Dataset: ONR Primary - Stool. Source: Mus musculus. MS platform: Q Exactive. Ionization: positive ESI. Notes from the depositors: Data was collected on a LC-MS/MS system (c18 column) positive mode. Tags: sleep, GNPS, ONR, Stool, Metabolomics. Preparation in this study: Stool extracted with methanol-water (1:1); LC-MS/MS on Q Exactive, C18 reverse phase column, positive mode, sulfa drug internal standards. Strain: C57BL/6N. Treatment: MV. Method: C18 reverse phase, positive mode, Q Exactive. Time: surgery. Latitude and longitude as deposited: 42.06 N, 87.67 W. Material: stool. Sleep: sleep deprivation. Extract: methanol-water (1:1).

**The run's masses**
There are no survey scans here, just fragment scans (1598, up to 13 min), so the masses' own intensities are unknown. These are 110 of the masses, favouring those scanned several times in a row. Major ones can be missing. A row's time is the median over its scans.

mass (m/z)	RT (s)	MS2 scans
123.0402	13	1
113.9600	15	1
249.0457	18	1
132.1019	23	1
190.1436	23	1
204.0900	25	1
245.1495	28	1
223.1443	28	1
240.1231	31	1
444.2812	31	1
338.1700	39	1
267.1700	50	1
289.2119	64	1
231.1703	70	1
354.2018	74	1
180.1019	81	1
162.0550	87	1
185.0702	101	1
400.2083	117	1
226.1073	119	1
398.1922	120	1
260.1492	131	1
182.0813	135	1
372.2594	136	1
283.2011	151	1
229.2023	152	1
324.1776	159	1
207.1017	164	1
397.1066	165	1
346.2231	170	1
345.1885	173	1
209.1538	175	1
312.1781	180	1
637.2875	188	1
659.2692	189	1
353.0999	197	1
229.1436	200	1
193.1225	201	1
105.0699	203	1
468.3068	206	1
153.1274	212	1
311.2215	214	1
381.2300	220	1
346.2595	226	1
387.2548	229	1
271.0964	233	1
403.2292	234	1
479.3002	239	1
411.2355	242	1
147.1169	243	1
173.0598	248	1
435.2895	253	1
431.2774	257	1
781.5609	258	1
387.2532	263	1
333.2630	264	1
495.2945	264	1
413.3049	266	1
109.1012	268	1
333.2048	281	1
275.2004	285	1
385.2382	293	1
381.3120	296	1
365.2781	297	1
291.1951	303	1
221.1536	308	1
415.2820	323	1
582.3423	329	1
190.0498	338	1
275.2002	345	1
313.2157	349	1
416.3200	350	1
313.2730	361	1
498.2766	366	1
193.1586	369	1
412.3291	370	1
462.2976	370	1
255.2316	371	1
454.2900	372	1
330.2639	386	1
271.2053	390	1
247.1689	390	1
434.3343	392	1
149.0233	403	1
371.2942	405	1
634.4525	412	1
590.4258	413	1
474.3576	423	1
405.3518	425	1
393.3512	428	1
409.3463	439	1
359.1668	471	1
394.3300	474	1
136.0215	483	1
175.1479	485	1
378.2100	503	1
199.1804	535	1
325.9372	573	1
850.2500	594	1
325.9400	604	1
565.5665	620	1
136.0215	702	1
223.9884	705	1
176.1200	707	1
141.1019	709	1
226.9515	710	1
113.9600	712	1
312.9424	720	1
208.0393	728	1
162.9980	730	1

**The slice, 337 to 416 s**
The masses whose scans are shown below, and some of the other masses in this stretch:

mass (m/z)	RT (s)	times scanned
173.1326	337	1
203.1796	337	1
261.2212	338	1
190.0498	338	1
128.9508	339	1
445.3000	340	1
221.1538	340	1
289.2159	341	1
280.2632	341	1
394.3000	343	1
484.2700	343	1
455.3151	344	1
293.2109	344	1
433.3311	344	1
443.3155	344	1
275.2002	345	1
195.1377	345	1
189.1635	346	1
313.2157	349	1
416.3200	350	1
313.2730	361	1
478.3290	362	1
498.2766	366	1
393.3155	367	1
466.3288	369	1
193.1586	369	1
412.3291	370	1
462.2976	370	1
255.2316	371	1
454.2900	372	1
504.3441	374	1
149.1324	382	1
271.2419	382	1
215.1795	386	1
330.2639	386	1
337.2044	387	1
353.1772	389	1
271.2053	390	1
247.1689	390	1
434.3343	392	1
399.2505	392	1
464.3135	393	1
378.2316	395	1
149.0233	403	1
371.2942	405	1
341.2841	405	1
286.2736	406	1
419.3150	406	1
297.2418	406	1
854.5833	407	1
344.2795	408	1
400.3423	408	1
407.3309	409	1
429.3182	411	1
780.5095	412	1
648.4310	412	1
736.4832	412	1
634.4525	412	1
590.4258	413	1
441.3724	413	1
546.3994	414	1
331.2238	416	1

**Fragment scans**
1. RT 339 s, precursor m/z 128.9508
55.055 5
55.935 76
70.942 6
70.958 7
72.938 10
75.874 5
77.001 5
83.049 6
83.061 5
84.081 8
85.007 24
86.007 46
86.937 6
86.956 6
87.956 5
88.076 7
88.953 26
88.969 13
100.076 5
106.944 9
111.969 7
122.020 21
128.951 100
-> Likely inorganic or metal-containing ion. (p = 0.80)

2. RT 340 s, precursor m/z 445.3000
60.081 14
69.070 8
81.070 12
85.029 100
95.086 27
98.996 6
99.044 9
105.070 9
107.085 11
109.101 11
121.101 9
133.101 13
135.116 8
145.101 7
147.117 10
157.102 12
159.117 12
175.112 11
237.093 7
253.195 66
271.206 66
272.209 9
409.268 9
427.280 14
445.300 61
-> Small ions: 159.117 C12H15+, 157.102 C12H13+, 147.117 C11H15+, 145.101 C11H13+, 133.101 C10H13+, 121.101 C9H13+, 109.101 C8H13+, 107.085 C8H11+, 105.070 C8H9+, 99.044 C5H7O2+, 95.086 C7H11+, 85.029 C4H5O2+, 81.070 C6H9+, 69.070 C5H9+, 60.081 C3H10N+. Often a marker: 85.029 (the acylcarnitine marker); isomers are possible. No confident formula. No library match.

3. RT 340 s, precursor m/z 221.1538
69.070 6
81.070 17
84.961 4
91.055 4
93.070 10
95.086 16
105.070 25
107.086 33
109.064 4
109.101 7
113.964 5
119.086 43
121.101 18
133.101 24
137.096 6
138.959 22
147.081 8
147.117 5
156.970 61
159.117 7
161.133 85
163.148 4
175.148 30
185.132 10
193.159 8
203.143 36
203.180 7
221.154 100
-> C14H21O2+; most likely C14H20O2 as [M+H]+. No structure assigned. (p = 0.89).
Peak formulas, by exact mass: 69.070 = C5H9+ loss of C9H12O2; 81.070 = C6H9+ loss of C8H12O2; 91.055 = C7H7+ loss of C7H14O2; 93.070 = C7H9+ loss of C7H12O2; 95.086 = C7H11+ loss of C7H10O2; 105.070 = C8H9+ loss of C6H12O2; 107.086 = C8H11+ loss of C6H10O2; 109.064 = C7H9O+ loss of C7H12O; 109.101 = C8H13+ loss of C6H8O2; 119.086 = C9H11+ loss of C5H10O2; 121.101 = C9H13+ loss of C5H8O2; 133.101 = C10H13+ loss of C4H8O2; 137.096 = C9H13O+ loss of C5H8O; 147.081 = C10H11O+ loss of C4H10O; 147.117 = C11H15+ loss of C3H6O2; 159.117 = C12H15+ loss of C2H6O2; 161.133 = C12H17+ loss of C2H4O2; 163.148 = C12H19+ loss of C2H2O2; 175.148 = C13H19+ loss of CH2O2; 185.132 = C14H17+ loss of 2 H2O; 193.159 = C13H21O+ loss of CO; 203.143 = C14H19O+ loss of H2O; 221.154 = C14H21O2+ (precursor)

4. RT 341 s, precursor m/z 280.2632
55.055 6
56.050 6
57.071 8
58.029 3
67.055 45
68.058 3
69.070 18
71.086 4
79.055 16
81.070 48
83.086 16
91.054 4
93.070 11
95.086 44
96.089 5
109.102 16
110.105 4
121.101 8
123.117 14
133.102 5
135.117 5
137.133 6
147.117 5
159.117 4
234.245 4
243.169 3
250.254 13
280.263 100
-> Tentatively the lipid SPB 18:2;O2 (C18H35NO2, [M+H-H2O]+). (p = 0.64).
Peak formulas, by exact mass: 55.055 = C4H7+; 56.050 = C3H6N+; 57.071 = C4H9+; 58.029 = C2H4NO+; 67.055 = C5H7+; 69.070 = C5H9+; 71.086 = C5H11+; 79.055 = C6H7+; 81.070 = C6H9+ loss of C12H25NO; 83.086 = C6H11+ loss of C12H23NO; 91.054 = C7H7+; 93.070 = C7H9+ loss of C11H25NO; 95.086 = C7H11+ loss of C11H23NO; 109.102 = C8H13+ loss of C10H21NO; 121.101 = C9H13+ loss of C9H21NO; 123.117 = C9H15+ loss of C9H19NO; 133.102 = C10H13+; 135.117 = C10H15+ loss of C8H19NO; 137.133 = C10H17+ loss of C8H17NO; 147.117 = C11H15+; 250.254 = C17H32N+ loss of CH2O; 280.263 = C18H34NO+ (precursor)

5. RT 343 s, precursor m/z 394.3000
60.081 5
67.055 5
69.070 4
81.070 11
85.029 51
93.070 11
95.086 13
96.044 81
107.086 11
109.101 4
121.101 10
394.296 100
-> Small ions: 121.101 C9H13+, 107.086 C8H11+, 96.044 C5H6NO+, 95.086 C7H11+, 93.070 C7H9+, 85.029 C4H5O2+, 81.070 C6H9+, 67.055 C5H7+, 60.081 C3H10N+. Often a marker: 85.029 (the acylcarnitine marker); isomers are possible. No confident formula. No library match.

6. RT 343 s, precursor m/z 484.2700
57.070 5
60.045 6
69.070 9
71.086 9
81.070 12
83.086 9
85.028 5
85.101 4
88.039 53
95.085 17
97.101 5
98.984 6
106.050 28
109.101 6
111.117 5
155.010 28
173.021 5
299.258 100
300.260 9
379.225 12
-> Small ions: 109.101 C8H13+, 106.050 C3H8NO3+, 95.085 C7H11+, 88.039 C3H6NO2+, 85.028 C4H5O2+, 83.086 C6H11+, 81.070 C6H9+, 71.086 C5H11+, 69.070 C5H9+, 60.045 C2H6NO+, 57.070 C4H9+. No confident formula. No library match.

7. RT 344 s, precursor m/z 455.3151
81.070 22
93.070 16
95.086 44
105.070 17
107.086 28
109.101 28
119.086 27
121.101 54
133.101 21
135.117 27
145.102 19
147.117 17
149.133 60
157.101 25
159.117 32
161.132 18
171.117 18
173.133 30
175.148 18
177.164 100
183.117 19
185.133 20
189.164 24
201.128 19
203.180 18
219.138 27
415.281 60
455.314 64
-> C27H44NaO4+; most likely C27H44O4 as [M+Na]+. No structure assigned. This ion alone may not settle the call. (p = 0.83).
Peak formulas, by exact mass: 81.070 = C6H9+; 93.070 = C7H9+; 95.086 = C7H11+; 105.070 = C8H9+; 107.086 = C8H11+; 109.101 = C8H13+; 119.086 = C9H11+; 121.101 = C9H13+; 133.101 = C10H13+; 135.117 = C10H15+; 145.102 = C11H13+; 147.117 = C11H15+; 149.133 = C11H17+; 157.101 = C12H13+; 159.117 = C12H15+; 161.132 = C12H17+; 171.117 = C13H15+; 173.133 = C13H17+; 175.148 = C13H19+; 177.164 = C13H21+; 183.117 = C14H15+; 185.133 = C14H17+; 189.164 = C14H21+; 201.128 = C14H17O+; 203.180 = C15H23+; 219.138 = C14H19O2+; 415.281 = C24H40NaO4+ loss of C3H4; 455.314 = C27H44NaO4+ (precursor)

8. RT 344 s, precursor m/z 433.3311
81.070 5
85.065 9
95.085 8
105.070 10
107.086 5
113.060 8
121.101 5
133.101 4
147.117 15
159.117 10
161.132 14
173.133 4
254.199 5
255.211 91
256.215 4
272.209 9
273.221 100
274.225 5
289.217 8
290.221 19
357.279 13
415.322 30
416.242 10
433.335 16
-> [M+H]+ of C27H44O4; a weak lead is Barbourgenin, CC1C2C(CC3C4CCC5CC(O)CCC5(C)C4CCC32C)OC12CCC(CO)CO2 or something close to it. (p = 0.51).
Chance of each structure for C27H44O4 [M+H]+: Barbourgenin, CC1C2C(CC3C4CCC5CC(O)CCC5(C)C4CCC32C)OC12CCC(CO)CO2 0.05; CC1COC(C2(O)OC3CC4C5CCC6CC(O)CCC6(C)C5CCC4(C)C3C2C)C1 0.05; none of these 0.90
Peak formulas, by exact mass: 81.070 = C6H9+; 85.065 = C5H9O+; 95.085 = C7H11+; 105.070 = C8H9+; 107.086 = C8H11+; 113.060 = C6H9O2+; 121.101 = C9H13+; 133.101 = C10H13+; 147.117 = C11H15+; 159.117 = C12H15+; 161.132 = C12H17+; 173.133 = C13H17+; 255.211 = C19H27+ loss of C8H18O4; 273.221 = C19H29O+ loss of C8H16O3; 289.217 = C19H29O2+ loss of C8H16O2; 357.279 = C24H37O2+ loss of C3H8O2; 415.322 = C27H43O3+ loss of H2O; 433.335 = C27H45O4+ (precursor)

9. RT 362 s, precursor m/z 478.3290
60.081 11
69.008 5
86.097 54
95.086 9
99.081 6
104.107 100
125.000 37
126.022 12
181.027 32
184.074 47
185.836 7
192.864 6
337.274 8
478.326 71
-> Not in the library, but it fragments like LPC O-16:1 offset by -2.0157 = -H2. Ion C24H49NO6P+, neutral C24H48NO6P. Most simply two fewer hydrogens (one more ring or double bond), position undetermined. Treat the relationship as a lead only.
Peak formulas, by exact mass: 60.081 = C3H10N+; 86.097 = C5H12N+; 95.086 = C7H11+; 104.107 = C5H14NO+; 125.000 = C2H6O4P+; 181.027 = C5H10O5P+; 184.074 = C5H15NO4P+; 337.274 = C21H37O3+; 478.326 = C24H49NO6P+ (precursor)

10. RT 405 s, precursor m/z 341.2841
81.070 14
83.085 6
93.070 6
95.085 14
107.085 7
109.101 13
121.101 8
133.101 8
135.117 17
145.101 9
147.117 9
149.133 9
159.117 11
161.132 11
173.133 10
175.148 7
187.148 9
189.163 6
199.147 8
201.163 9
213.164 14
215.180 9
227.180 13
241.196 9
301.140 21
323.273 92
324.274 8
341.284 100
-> Composition C24H37O+; not identified further. (p = 1.00). Likely class: Steroids and steroid derivatives.
Chance of each structure: CC(CCC=O)C1CCC2C3CCC4CC(O)CCC4(C)C3=CCC12C as [M+H-H2O]+ 0.04; CC(=O)CCCC1CCC2C3CC=C4CC(O)CCC4(C)C3CCC12C as [M+H-H2O]+ 0.03; Lithocholic acid, CC(CCC(=O)O)C1CCC2C3CCC4CC(O)CCC4(C)C3CCC12C as [M+H-2H2O]+ 0.03; none of these 0.90
Peak formulas, by exact mass: 81.070 = C6H9+; 83.085 = C6H11+; 93.070 = C7H9+; 95.085 = C7H11+; 107.085 = C8H11+; 109.101 = C8H13+; 121.101 = C9H13+; 133.101 = C10H13+; 135.117 = C10H15+; 145.101 = C11H13+ loss of C13H24O; 147.117 = C11H15+ loss of C13H22O; 149.133 = C11H17+ loss of C13H20O; 159.117 = C12H15+ loss of C12H22O; 161.132 = C12H17+ loss of C12H20O; 173.133 = C13H17+ loss of C11H20O; 175.148 = C13H19+ loss of C11H18O; 187.148 = C14H19+ loss of C10H18O; 189.163 = C14H21+ loss of C10H16O; 199.147 = C15H19+ loss of C9H18O; 201.163 = C15H21+ loss of C9H16O; 213.164 = C16H21+ loss of C8H16O; 215.180 = C16H23+ loss of C8H14O; 227.180 = C17H23+ loss of C7H14O; 241.196 = C18H25+ loss of C6H12O; 323.273 = C24H35+ loss of H2O; 341.284 = C24H37O+ (precursor)

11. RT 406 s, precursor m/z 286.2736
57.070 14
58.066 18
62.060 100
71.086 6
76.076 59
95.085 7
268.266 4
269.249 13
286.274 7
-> Fragments are those of a N-acylethanolamine. Mass fits NAE 15:0, C17H35NO2, as [M+H]+. The spectrum gives chain length, not branching or attachment site.
Peak formulas, by exact mass: 57.070 = C4H9+; 58.066 = C3H8N+; 62.060 = C2H8NO+; 71.086 = C5H11+; 76.076 = C3H10NO+; 95.085 = C7H11+; 286.274 = C17H36NO2+ (precursor)

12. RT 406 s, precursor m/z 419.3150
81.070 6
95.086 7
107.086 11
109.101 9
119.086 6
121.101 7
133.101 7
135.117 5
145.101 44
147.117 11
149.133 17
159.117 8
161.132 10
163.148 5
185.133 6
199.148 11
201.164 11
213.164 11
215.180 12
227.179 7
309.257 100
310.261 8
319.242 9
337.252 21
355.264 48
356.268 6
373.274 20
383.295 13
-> Composition C26H43O4+; not identified further. (p = 1.00). Likely class: Steroids and steroid derivatives.
Peak formulas, by exact mass: 81.070 = C6H9+; 95.086 = C7H11+; 107.086 = C8H11+; 109.101 = C8H13+; 119.086 = C9H11+; 121.101 = C9H13+; 133.101 = C10H13+; 135.117 = C10H15+; 145.101 = C11H13+; 147.117 = C11H15+; 149.133 = C11H17+; 159.117 = C12H15+; 161.132 = C12H17+; 163.148 = C12H19+; 185.133 = C14H17+; 199.148 = C15H19+; 201.164 = C15H21+; 213.164 = C16H21+; 215.180 = C16H23+; 227.179 = C17H23+ loss of C9H20O4; 309.257 = C23H33+; 319.242 = C24H31+; 337.252 = C24H33O+; 355.264 = C24H35O2+; 373.274 = C24H37O3+ loss of C2H6O; 383.295 = C26H39O2+ loss of 2 H2O

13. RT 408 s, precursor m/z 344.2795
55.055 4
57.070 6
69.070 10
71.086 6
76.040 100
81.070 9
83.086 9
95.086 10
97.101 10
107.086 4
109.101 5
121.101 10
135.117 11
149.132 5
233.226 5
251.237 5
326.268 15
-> Composition C19H38NO4+; not identified further. (p = 1.00). Likely class: Carboxylic acids and derivatives.
Peak formulas, by exact mass: 55.055 = C4H7+; 57.070 = C4H9+; 69.070 = C5H9+; 71.086 = C5H11+; 76.040 = C2H6NO2+; 81.070 = C6H9+; 83.086 = C6H11+; 95.086 = C7H11+; 97.101 = C7H13+; 107.086 = C8H11+; 109.101 = C8H13+; 121.101 = C9H13+; 135.117 = C10H15+; 149.132 = C11H17+; 233.226 = C17H29+; 251.237 = C17H31O+ loss of C2H7NO3; 326.268 = C19H36NO3+ loss of H2O

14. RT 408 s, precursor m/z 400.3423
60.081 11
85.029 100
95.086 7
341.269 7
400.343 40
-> Composition C23H46NO4+; not identified further. (p = 1.00). Likely class: Fatty Acyls.
Peak formulas, by exact mass: 60.081 = C3H10N+; 85.029 = C4H5O2+; 95.086 = C7H11+; 341.269 = C20H37O4+ loss of C3H9N; 400.343 = C23H46NO4+ (precursor)

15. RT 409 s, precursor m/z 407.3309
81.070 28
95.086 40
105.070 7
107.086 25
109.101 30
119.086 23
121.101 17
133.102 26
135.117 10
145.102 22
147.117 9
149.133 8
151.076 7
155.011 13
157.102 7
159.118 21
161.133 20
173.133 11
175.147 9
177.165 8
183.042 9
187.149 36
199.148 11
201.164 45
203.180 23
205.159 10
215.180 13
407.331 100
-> Composition C29H43O+; not identified further. (p = 0.97).
Peak formulas, by exact mass: 81.070 = C6H9+; 95.086 = C7H11+; 105.070 = C8H9+; 107.086 = C8H11+; 109.101 = C8H13+; 119.086 = C9H11+; 121.101 = C9H13+; 133.102 = C10H13+; 135.117 = C10H15+; 145.102 = C11H13+; 147.117 = C11H15+; 149.133 = C11H17+; 157.102 = C12H13+; 159.118 = C12H15+; 161.133 = C12H17+; 173.133 = C13H17+; 175.147 = C13H19+; 177.165 = C13H21+; 187.149 = C14H19+; 199.148 = C15H19+; 201.164 = C15H21+; 203.180 = C15H23+; 205.159 = C14H21O+; 215.180 = C16H23+ loss of C13H20O; 407.331 = C29H43O+ (precursor)

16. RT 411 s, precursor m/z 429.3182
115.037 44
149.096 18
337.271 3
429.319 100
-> C22H46NaO6+; most likely C22H46O6 as [M+Na]+. No structure assigned. (p = 0.96).
Peak formulas, by exact mass: 115.037 = C3H8NaO3+; 149.096 = C10H13O+; 337.271 = C19H38NaO3+ loss of C3H8O3; 429.319 = C22H46NaO6+ (precursor)

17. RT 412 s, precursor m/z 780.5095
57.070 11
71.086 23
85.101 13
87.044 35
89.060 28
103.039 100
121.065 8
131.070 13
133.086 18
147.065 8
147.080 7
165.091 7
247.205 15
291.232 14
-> C39H74NO14+; most likely C39H70O14 as [M+NH4]+. No structure assigned. (p = 0.99). Likely class: Phenol ethers.
Chance of each structure for C39H70O14 [M+NH4]+: CCCCCCCCCc1ccc(OCCOCCOCCOCCOCCOCCOCCOCCOCCOCCOCCOCC(=O)O)cc1 0.43; CCC(C)CCC(CC)c1ccc(OCCOCCOCCOCCOCCOCCOCCOCCOCCOCCOCCOCC(=O)O)cc1 0.06; none of these 0.51
Peak formulas, by exact mass: 57.070 = C4H9+; 71.086 = C5H11+; 85.101 = C6H13+; 87.044 = C4H7O2+; 89.060 = C4H9O2+; 103.039 = C4H7O3+; 121.065 = C8H9O+; 131.070 = C6H11O3+; 133.086 = C6H13O3+; 147.065 = C6H11O4+; 147.080 = C10H11O+; 165.091 = C10H13O2+; 247.205 = C17H27O+; 291.232 = C19H31O2+

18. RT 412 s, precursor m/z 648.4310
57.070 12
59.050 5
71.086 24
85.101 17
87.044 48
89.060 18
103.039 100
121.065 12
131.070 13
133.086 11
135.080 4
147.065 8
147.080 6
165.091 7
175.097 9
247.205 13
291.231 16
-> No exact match. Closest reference: Nonoxynol-9, CCCCCCCCCc1ccc(OCCOCCOCCOCCOCCOCCOCCOCCOCCO)cc1 ([M+NH4]+ 634.4525), shifted by +13.9793 (+O -H2). Formula C33H58O11, [M+NH4]+. Suggests CH2 oxidized to a carbonyl. The scaffold is a hypothesis.
Peak formulas, by exact mass: 57.070 = C4H9+; 71.086 = C5H11+; 85.101 = C6H13+; 87.044 = C4H7O2+; 89.060 = C4H9O2+; 103.039 = C4H7O3+; 121.065 = C8H9O+; 131.070 = C6H11O3+; 133.086 = C6H13O3+; 135.080 = C9H11O+; 147.065 = C6H11O4+; 147.080 = C10H11O+; 165.091 = C10H13O2+; 175.097 = C8H15O4+; 247.205 = C17H27O+; 291.231 = C19H31O2+

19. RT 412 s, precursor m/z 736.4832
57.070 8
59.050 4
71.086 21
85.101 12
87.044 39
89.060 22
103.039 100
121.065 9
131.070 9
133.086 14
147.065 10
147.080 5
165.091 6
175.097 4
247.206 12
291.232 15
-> C37H70NO13+; most likely C37H66O13 as [M+NH4]+. No structure assigned. (p = 1.00). Likely class: Phenol ethers.
Chance of each structure for C37H66O13 [M+NH4]+: CCCCCCCCCc1ccc(OCCOCCOCCOCCOCCOCCOCCOCCOCCOCCOCC(=O)O)cc1 0.45; CCC(C)CCC(CC)c1ccc(OCCOCCOCCOCCOCCOCCOCCOCCOCCOCCOCC(=O)O)cc1 0.07; none of these 0.48
Peak formulas, by exact mass: 57.070 = C4H9+; 59.050 = C3H7O+; 71.086 = C5H11+; 85.101 = C6H13+; 87.044 = C4H7O2+; 89.060 = C4H9O2+; 103.039 = C4H7O3+; 121.065 = C8H9O+; 131.070 = C6H11O3+; 133.086 = C6H13O3+; 147.065 = C6H11O4+; 147.080 = C10H11O+; 165.091 = C10H13O2+; 175.097 = C8H15O4+; 247.206 = C17H27O+; 291.232 = C19H31O2+

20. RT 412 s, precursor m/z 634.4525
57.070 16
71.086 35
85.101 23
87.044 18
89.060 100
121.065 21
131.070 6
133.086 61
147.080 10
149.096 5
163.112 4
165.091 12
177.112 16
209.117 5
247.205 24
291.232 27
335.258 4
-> Putatively Nonoxynol-9 (C33H60O10, [M+NH4]+): CCCCCCCCCc1ccc(OCCOCCOCCOCCOCCOCCOCCOCCOCCO)cc1. Class: Phenol ethers.
Peak formulas, by exact mass: 57.070 = C4H9+ from *CCCC; 71.086 = C5H11+ from *CCCCC; 85.101 = C6H13+ from *CCCCCC; 87.044 = C4H7O2+; 89.060 = C4H9O2+ from *CCOCCO; 121.065 = C8H9O+; 131.070 = C6H11O3+; 133.086 = C6H13O3+ from *CCOCCOCCO; 147.080 = C10H11O+; 149.096 = C10H13O+; 163.112 = C11H15O+; 165.091 = C10H13O2+; 177.112 = C8H17O4+ from *CCOCCOCCOCCO; 209.117 = C12H17O3+; 247.205 = C17H27O+ from *CCOc1ccc(CCCCCCCCC)cc1; 291.232 = C19H31O2+ from *CCOCCOc1ccc(CCCCCCCCC)cc1; 335.258 = C21H35O3+ from *CCOCCOCCOc1ccc(CCCCCCCCC)cc1

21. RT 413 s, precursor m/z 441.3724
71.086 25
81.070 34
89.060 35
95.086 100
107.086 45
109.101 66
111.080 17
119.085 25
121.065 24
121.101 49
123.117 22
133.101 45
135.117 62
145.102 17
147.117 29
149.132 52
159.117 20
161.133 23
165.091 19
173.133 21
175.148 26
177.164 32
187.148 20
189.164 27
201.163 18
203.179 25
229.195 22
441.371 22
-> Composition C30H49O2+; not identified further. (p = 1.00). Likely class: Prenol lipids.
Chance of each structure for C30H48O2 [M+H]+: allobetulone, CC1(C)CCC23CCC4(C)C(CCC5C6(C)CCC(=O)C(C)(C)C6CCC54C)C2C1OC3 0.08; Betulinaldehyde, C=C(C)C1CCC2(C=O)CCC3(C)C(CCC4C5(C)CCC(O)C(C)(C)C5CCC43C)C12 0.04; CC1(C)CCC23CCC4(C)C(CCC5C6(C)C(=O)CCC(C)(C)C6CCC54C)C2C1OC3 0.04; C=C(C=O)C1CCC2(C)CCC3(C)C(CCC4C5(C)CCC(O)C(C)(C)C5CCC43C)C12 0.03; none of these 0.81
Peak formulas, by exact mass: 71.086 = C5H11+; 81.070 = C6H9+; 95.086 = C7H11+; 107.086 = C8H11+; 109.101 = C8H13+; 111.080 = C7H11O+; 119.085 = C9H11+; 121.065 = C8H9O+; 121.101 = C9H13+; 123.117 = C9H15+; 133.101 = C10H13+; 135.117 = C10H15+; 145.102 = C11H13+; 147.117 = C11H15+; 149.132 = C11H17+; 159.117 = C12H15+; 161.133 = C12H17+; 165.091 = C10H13O2+; 173.133 = C13H17+; 175.148 = C13H19+; 177.164 = C13H21+; 187.148 = C14H19+; 189.164 = C14H21+; 201.163 = C15H21+; 203.179 = C15H23+; 229.195 = C17H25+; 441.371 = C30H49O2+ (precursor)

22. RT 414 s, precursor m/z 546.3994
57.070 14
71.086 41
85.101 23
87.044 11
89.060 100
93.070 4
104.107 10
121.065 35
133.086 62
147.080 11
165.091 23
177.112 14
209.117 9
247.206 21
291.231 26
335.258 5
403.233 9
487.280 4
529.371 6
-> Composition C29H56NO8+; not identified further. (p = 1.00). Likely class: Phenol ethers.
Peak formulas, by exact mass: 57.070 = C4H9+; 71.086 = C5H11+; 85.101 = C6H13+; 87.044 = C4H7O2+; 93.070 = C7H9+; 121.065 = C8H9O+; 147.080 = C10H11O+; 165.091 = C10H13O2+; 209.117 = C12H17O3+; 247.206 = C17H27O+; 291.231 = C19H31O2+; 403.233 = C20H35O8+ loss of C9H21N

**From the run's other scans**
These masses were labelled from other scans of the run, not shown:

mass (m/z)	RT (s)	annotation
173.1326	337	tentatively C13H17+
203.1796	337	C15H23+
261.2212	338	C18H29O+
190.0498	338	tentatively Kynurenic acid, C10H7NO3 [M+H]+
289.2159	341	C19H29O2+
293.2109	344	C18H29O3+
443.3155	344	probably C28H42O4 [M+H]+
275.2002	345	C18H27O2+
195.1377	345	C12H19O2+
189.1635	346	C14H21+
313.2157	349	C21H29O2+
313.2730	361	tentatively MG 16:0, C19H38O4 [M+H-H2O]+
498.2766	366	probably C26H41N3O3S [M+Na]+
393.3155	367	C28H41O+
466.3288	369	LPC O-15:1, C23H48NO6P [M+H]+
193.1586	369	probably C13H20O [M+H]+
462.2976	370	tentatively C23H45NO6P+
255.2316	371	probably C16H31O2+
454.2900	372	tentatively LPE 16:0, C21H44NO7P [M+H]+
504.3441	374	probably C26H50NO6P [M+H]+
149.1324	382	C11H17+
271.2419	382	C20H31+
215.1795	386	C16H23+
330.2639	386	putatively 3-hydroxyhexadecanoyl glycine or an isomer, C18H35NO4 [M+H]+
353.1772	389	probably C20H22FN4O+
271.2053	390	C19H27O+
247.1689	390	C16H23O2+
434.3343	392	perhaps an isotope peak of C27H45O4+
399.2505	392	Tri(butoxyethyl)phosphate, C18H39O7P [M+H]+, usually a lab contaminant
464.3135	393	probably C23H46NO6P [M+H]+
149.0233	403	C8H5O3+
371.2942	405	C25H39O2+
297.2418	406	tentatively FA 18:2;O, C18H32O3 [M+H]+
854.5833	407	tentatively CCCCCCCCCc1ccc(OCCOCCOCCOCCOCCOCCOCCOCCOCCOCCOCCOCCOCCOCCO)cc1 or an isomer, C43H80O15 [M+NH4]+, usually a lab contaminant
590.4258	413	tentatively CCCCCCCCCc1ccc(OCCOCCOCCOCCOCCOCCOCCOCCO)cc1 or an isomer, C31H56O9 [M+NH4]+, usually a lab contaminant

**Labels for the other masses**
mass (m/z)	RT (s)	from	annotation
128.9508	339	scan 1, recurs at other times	probably an inorganic or metal-containing ion (perhaps background, or a peak's tail)
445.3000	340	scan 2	unknown
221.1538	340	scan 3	probably C14H20O2 [M+H]+
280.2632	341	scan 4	tentatively SPB 18:2;O2, C18H35NO2 [M+H-H2O]+
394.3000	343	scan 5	unknown
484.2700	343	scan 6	unknown
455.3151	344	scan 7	probably C27H44O4 [M+Na]+
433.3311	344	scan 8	tentatively Barbourgenin or an isomer, C27H44O4 [M+H]+
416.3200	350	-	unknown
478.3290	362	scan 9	C24H49NO6P+
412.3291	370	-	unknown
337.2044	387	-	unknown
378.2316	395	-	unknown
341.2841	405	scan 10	C24H37O+
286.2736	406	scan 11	NAE 15:0, C17H35NO2 [M+H]+
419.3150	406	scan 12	C26H43O4+
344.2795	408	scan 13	C19H38NO4+
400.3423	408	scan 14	C23H46NO4+
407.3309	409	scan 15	C29H43O+
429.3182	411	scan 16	probably C22H46O6 [M+Na]+
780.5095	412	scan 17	probably C39H70O14 [M+NH4]+, in a PEG-type series, so probably a contaminant
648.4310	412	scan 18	probably C33H58O11 [M+NH4]+, in a PEG-type series, so probably a contaminant
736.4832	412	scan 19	probably C37H66O13 [M+NH4]+, in a PEG-type series, so probably a contaminant
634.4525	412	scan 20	putatively Nonoxynol-9, C33H60O10 [M+NH4]+, usually a lab contaminant
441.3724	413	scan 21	C30H49O2+
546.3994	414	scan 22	C29H56NO8+, in a PEG-type series, so probably a contaminant
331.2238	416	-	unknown